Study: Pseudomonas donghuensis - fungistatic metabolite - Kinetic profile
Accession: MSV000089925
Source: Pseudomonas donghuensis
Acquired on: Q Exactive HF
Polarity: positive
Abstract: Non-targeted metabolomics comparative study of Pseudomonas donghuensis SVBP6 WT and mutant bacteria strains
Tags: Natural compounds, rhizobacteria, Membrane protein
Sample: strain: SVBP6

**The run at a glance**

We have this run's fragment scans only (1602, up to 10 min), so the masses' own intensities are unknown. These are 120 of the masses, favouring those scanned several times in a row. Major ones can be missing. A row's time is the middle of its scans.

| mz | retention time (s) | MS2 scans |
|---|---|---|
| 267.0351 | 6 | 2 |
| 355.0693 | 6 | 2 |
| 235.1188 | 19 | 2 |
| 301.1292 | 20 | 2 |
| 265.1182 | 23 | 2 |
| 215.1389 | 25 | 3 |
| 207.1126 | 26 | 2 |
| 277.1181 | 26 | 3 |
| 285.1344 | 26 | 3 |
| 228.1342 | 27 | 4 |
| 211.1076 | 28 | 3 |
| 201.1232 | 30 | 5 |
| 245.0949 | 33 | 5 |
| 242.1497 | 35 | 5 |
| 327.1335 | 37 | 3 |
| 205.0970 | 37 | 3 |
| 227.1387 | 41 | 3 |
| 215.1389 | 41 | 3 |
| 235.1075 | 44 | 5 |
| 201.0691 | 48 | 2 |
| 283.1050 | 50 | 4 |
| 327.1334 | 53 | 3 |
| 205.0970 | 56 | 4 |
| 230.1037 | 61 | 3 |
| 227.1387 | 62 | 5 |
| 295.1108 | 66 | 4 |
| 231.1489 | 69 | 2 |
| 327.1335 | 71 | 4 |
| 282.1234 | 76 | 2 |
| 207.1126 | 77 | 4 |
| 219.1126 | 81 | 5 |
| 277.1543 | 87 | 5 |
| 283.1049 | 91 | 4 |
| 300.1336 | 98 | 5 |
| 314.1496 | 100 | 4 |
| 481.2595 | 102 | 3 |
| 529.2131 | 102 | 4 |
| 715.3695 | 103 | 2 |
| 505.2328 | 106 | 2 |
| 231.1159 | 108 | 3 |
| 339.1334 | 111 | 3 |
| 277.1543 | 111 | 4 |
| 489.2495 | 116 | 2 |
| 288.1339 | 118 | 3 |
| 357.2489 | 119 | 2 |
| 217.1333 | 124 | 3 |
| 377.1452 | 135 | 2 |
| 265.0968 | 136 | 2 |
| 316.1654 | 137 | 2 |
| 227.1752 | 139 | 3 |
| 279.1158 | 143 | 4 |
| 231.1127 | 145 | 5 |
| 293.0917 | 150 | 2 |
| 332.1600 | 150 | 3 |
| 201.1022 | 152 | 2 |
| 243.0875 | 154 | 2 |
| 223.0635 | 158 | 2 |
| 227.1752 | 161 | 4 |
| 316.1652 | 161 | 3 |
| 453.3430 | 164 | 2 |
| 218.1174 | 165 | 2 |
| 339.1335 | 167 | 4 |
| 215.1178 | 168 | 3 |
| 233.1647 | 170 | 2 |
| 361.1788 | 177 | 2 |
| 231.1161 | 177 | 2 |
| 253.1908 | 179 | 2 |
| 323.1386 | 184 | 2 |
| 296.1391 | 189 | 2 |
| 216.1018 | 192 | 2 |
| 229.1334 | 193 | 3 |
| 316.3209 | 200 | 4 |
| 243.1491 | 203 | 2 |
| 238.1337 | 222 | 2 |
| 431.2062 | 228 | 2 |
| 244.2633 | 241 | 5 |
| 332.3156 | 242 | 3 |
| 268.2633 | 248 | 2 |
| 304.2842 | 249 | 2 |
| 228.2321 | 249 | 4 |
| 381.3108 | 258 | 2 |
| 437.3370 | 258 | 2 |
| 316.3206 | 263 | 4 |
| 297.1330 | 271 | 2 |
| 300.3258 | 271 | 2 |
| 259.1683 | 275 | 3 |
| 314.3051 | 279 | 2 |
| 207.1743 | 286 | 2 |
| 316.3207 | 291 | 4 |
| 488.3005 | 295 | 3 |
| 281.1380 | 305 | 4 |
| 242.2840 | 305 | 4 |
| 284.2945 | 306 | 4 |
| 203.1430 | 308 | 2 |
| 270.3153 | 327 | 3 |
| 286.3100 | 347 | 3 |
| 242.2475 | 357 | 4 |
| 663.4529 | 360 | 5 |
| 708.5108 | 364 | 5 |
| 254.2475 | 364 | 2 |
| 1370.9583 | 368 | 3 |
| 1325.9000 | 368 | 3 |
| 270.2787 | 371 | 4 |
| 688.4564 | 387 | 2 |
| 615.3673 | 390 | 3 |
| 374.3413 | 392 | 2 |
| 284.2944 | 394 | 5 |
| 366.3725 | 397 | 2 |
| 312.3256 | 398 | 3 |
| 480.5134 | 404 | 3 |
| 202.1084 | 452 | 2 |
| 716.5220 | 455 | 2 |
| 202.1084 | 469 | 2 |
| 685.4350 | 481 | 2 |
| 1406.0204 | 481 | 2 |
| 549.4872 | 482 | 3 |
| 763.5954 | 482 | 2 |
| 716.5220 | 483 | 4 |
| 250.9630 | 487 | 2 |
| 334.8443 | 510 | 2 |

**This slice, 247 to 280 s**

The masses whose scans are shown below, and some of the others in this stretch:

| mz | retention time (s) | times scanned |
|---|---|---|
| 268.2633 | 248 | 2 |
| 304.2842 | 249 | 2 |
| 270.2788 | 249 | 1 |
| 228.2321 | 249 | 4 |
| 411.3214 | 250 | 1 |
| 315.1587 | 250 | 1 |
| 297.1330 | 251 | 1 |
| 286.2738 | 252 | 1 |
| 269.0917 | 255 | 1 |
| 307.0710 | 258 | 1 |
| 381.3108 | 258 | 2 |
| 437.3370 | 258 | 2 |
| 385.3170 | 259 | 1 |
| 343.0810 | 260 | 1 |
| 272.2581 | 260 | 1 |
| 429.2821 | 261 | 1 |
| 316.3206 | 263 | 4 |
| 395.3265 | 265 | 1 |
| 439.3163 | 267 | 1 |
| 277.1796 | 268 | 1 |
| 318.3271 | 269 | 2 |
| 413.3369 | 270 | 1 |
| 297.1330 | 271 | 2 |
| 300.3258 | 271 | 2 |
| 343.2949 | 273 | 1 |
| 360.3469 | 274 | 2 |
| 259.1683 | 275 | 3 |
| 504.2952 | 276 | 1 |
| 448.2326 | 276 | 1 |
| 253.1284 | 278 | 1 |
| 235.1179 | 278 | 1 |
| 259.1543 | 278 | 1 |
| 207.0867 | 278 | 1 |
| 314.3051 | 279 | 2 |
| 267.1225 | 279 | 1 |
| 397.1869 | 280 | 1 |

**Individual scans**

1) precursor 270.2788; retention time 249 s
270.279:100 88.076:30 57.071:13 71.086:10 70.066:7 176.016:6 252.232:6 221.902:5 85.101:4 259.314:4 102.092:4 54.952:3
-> [M+H]+ of C17H35NO; a weak lead is 4-tridecylmorpholine, CCCCCCCCCCCCCN1CCOCC1 or something close to it. (p = 0.65).
Peaks:
  57.071: C4H9+
  70.066: C4H8N+
  71.086: C5H11+
  85.101: C6H13+
  88.076: C4H10NO+
  102.092: C5H12NO+
  270.279: C17H36NO+ (precursor)

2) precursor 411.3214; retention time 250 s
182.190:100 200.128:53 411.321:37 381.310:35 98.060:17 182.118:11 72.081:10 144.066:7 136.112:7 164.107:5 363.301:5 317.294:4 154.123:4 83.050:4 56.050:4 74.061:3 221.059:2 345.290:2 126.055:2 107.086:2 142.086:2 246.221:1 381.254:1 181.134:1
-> Composition C23H43N2O4+; not identified further. (p = 0.97).
Peaks:
  72.081: C4H10N+
  98.060: C5H8NO+
  136.112: C9H14N+
  144.066: C6H10NO3+
  164.107: C10H14NO+
  182.118: C10H16NO2+
  182.190: C12H24N+
  200.128: C10H18NO3+
  317.294: C21H37N2+
  363.301: C22H39N2O2+
  381.310: C22H41N2O3+
  411.321: C23H43N2O4+ (precursor)

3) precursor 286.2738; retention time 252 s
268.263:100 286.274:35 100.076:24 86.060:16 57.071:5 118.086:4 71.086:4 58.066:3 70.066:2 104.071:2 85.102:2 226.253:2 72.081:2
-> C17H36NO2+; most likely C17H35NO2 as [M+H]+. No structure assigned. (p = 0.90).
Peaks:
  57.071: C4H9+
  86.060: C4H8NO+
  100.076: C5H10NO+
  268.263: C17H34NO+
  286.274: C17H36NO2+ (precursor)

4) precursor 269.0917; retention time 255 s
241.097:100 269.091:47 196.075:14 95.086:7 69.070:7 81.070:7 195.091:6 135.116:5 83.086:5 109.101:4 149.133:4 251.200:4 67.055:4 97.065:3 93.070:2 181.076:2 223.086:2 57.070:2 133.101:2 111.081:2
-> Composition C15H13N2O3+; not identified further. (p = 1.00).
Peaks:
  195.091: C13H11N2+
  196.075: C13H10NO+
  241.097: C14H13N2O2+
  269.091: C15H13N2O3+ (precursor)

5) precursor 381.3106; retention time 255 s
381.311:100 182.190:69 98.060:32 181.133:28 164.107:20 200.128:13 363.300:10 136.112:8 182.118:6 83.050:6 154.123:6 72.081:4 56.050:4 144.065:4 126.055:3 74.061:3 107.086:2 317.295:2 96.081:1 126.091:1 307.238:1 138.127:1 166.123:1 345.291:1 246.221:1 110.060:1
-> C22H41N2O3+; most likely C22H40N2O3 as [M+H]+. No structure assigned. (p = 0.87).
Peaks:
  56.050: C3H6N+
  72.081: C4H10N+
  74.061: C3H8NO+
  83.050: C5H7O+
  98.060: C5H8NO+
  126.055: C6H8NO2+
  136.112: C9H14N+
  144.065: C6H10NO3+
  154.123: C9H16NO+
  164.107: C10H14NO+
  181.133: C10H17N2O+
  182.118: C10H16NO2+
  182.190: C12H24N+
  200.128: C10H18NO3+
  363.300: C22H39N2O2+
  381.311: C22H41N2O3+ (precursor)
Possible structures for C22H40N2O3 [M+H]+ (probability):
  29% CC1(C)CC2(CC(C)(C)N1O)OC1(CCCCCCCCCCC1)NC2=O
  4% CC1(C)CC2(CC(C)(CO)N1)OC1(CCCCCCCCCCC1)NC2=O (in silico)
  67% other

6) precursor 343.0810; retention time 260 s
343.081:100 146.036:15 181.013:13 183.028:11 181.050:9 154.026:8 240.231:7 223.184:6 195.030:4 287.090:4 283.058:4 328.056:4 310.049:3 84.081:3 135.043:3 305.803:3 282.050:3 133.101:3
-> Fragments with one fitting formula: 133.101 C10H13+, 84.081 C5H10N+. Formula: undetermined. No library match.

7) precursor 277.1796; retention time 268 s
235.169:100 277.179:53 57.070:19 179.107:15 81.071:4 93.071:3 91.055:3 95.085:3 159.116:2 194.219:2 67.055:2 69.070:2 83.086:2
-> [M+H]+ of C17H24O3; a weak lead is (2,6-ditert-butyl-4-formylphenyl) acetate, CC(=O)Oc1c(C(C)(C)C)cc(C=O)cc1C(C)(C)C or something close to it. (p = 0.50).
Peaks:
  57.070: C4H9+
  179.107: C11H15O2+
  235.169: C15H23O2+
  277.179: C17H25O3+ (precursor)
Possible structures for C17H24O3 [M+H]+ (probability):
  38% (2,6-ditert-butyl-4-formylphenyl) acetate, CC(=O)Oc1c(C(C)(C)C)cc(C=O)cc1C(C)(C)C
  5% (2,4-ditert-butyl-6-formylphenyl) acetate, CC(=O)Oc1c(C=O)cc(C(C)(C)C)cc1C(C)(C)C
  3% (3,6-ditert-butyl-2-formylphenyl) acetate, CC(=O)Oc1c(C(C)(C)C)ccc(C(C)(C)C)c1C=O
  3% CC(=O)OC=C1C=C(C(C)(C)C)C(=O)C(C(C)(C)C)=C1
  51% other

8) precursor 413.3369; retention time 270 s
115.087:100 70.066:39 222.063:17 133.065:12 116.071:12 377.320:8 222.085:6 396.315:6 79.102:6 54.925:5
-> C23H45N2O4+; most likely C23H44N2O4 as [M+H]+. No structure assigned. (p = 0.93). Class: Carboxylic acids and derivatives.
Peaks:
  70.066: C4H8N+
  115.087: C5H11N2O+
  116.071: C5H10NO2+
  133.065: C9H9O+

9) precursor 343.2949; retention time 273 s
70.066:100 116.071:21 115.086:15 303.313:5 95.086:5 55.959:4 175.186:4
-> Composition C19H39N2O3+; not identified further. (p = 1.00).
Peaks:
  70.066: C4H8N+
  95.086: C7H11+
  115.086: C5H11N2O+
  116.071: C5H10NO2+

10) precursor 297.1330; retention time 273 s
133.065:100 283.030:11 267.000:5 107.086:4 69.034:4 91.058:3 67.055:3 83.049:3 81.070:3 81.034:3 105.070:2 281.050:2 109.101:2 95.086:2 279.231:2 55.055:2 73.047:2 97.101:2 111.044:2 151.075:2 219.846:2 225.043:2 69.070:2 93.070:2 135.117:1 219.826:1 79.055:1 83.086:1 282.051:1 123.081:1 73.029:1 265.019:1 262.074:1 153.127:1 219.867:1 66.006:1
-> C15H21O6+; most likely C15H20O6 as [M+H]+. No structure assigned. (p = 0.91). Class: Benzene and substituted derivatives.
Peaks:
  107.086: C8H11+
  133.065: C9H9O+

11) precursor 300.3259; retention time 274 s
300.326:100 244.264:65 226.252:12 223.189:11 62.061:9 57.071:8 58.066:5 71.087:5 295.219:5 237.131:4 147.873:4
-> C19H42NO+; most likely C19H41NO as [M+H]+. No structure assigned. (p = 0.86).
Peaks:
  57.071: C4H9+
  58.066: C3H8N+
  62.061: C2H8NO+
  71.087: C5H11+
  226.252: C15H32N+
  244.264: C15H34NO+
  300.326: C19H42NO+ (precursor)

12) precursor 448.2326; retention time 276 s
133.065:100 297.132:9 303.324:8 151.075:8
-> C24H34NO7+; most likely C24H30O7 as [M+NH4]+. No structure assigned. (p = 0.98).
Peaks:
  133.065: C9H9O+
  151.075: C9H11O2+

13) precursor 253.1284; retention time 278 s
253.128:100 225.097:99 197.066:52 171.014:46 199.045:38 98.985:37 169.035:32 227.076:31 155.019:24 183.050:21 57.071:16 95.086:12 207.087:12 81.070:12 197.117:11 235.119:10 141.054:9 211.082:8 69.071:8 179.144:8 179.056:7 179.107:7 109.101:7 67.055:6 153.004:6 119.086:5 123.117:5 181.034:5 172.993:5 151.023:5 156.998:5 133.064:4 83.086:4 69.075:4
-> Neutral losses: H2O to 235.119, C2H4 to 225.097, C2H6O to 207.087, C4H8 to 197.066. Formula: undetermined. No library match.

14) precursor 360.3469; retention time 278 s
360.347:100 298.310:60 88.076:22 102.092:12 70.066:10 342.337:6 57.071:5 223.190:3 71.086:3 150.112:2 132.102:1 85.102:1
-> C21H46NO3+; most likely C21H45NO3 as [M+H]+. No structure assigned. (p = 0.99). Class: Organonitrogen compounds.
Peaks:
  57.071: C4H9+
  70.066: C4H8N+
  71.086: C5H11+
  88.076: C4H10NO+
  102.092: C5H12NO+
  298.310: C19H40NO+
  342.337: C21H44NO2+
  360.347: C21H46NO3+ (precursor)
Possible structures for C21H45NO3 [M+H]+ (probability):
  22% CCCCCCCCCCCCCCCN(CCO)CCOCCO (in silico)
  78% other

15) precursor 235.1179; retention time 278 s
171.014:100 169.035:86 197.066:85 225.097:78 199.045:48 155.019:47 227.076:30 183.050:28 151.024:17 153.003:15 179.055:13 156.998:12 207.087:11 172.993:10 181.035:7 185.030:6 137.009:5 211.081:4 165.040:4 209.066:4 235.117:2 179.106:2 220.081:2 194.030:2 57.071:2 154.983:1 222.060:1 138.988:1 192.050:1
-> Neutral losses: C2H4 to 207.087, C4H8 to 179.055. Formula: undetermined. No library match.

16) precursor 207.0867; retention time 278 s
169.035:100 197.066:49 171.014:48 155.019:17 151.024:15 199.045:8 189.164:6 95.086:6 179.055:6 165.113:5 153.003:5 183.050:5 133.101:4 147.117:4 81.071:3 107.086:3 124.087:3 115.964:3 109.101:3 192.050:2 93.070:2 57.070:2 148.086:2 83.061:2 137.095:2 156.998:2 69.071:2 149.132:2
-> Neutral losses: C4H8 to 151.024. Formula: undetermined. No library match.

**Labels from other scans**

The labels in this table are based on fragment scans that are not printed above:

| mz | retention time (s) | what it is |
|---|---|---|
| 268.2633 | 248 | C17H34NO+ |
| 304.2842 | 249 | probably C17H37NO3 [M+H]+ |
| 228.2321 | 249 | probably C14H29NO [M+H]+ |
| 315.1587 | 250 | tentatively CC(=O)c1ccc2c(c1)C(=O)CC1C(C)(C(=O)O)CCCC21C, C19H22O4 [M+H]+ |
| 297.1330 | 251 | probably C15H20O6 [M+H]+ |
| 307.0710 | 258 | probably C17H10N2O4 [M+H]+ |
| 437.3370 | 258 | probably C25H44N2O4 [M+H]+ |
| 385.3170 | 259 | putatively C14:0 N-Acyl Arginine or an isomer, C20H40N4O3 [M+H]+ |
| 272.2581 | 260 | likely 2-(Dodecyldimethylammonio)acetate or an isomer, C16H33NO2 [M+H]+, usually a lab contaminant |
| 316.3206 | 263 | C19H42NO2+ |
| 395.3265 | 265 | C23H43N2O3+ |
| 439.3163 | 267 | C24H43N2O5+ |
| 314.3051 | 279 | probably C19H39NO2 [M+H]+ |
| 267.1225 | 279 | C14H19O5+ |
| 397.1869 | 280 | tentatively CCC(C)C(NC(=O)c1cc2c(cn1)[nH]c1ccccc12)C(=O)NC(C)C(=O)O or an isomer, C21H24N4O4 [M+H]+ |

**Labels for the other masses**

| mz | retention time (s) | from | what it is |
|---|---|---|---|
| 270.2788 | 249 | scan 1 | tentatively 4-tridecylmorpholine or an isomer, C17H35NO [M+H]+, usually a lab contaminant |
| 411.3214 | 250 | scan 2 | C23H43N2O4+ |
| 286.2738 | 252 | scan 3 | probably C17H35NO2 [M+H]+ |
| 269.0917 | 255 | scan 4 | C15H13N2O3+ |
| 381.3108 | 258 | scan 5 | probably C22H40N2O3 [M+H]+ |
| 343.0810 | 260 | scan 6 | unlabelled |
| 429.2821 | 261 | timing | probably [M+2Na-H]+ of the molecule that gives 385.3170 (putatively C14:0 N-Acyl Arginine or an isomer) |
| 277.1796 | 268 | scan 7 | tentatively (2,6-ditert-butyl-4-formylphenyl) acetate or an isomer, C17H24O3 [M+H]+, usually a lab contaminant |
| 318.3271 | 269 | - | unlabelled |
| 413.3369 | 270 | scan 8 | probably C23H44N2O4 [M+H]+ |
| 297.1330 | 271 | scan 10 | probably C15H20O6 [M+H]+ |
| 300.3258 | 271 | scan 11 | probably C19H41NO [M+H]+ |
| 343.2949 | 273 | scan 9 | C19H39N2O3+ |
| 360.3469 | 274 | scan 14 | probably C21H45NO3 [M+H]+ |
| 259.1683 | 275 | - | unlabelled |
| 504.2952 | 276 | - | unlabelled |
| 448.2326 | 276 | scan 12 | probably C24H30O7 [M+NH4]+ |
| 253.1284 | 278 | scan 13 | unlabelled |
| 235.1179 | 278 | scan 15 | unlabelled |
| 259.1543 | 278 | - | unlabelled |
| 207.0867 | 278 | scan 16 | unlabelled |

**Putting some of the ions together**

- At 259 s, 2 masses probably come from one molecule, putatively C14:0 N-Acyl Arginine or an isomer (C20H40N4O3): 385.3170 [M+H]+ and 429.2821 [M+2Na-H]+.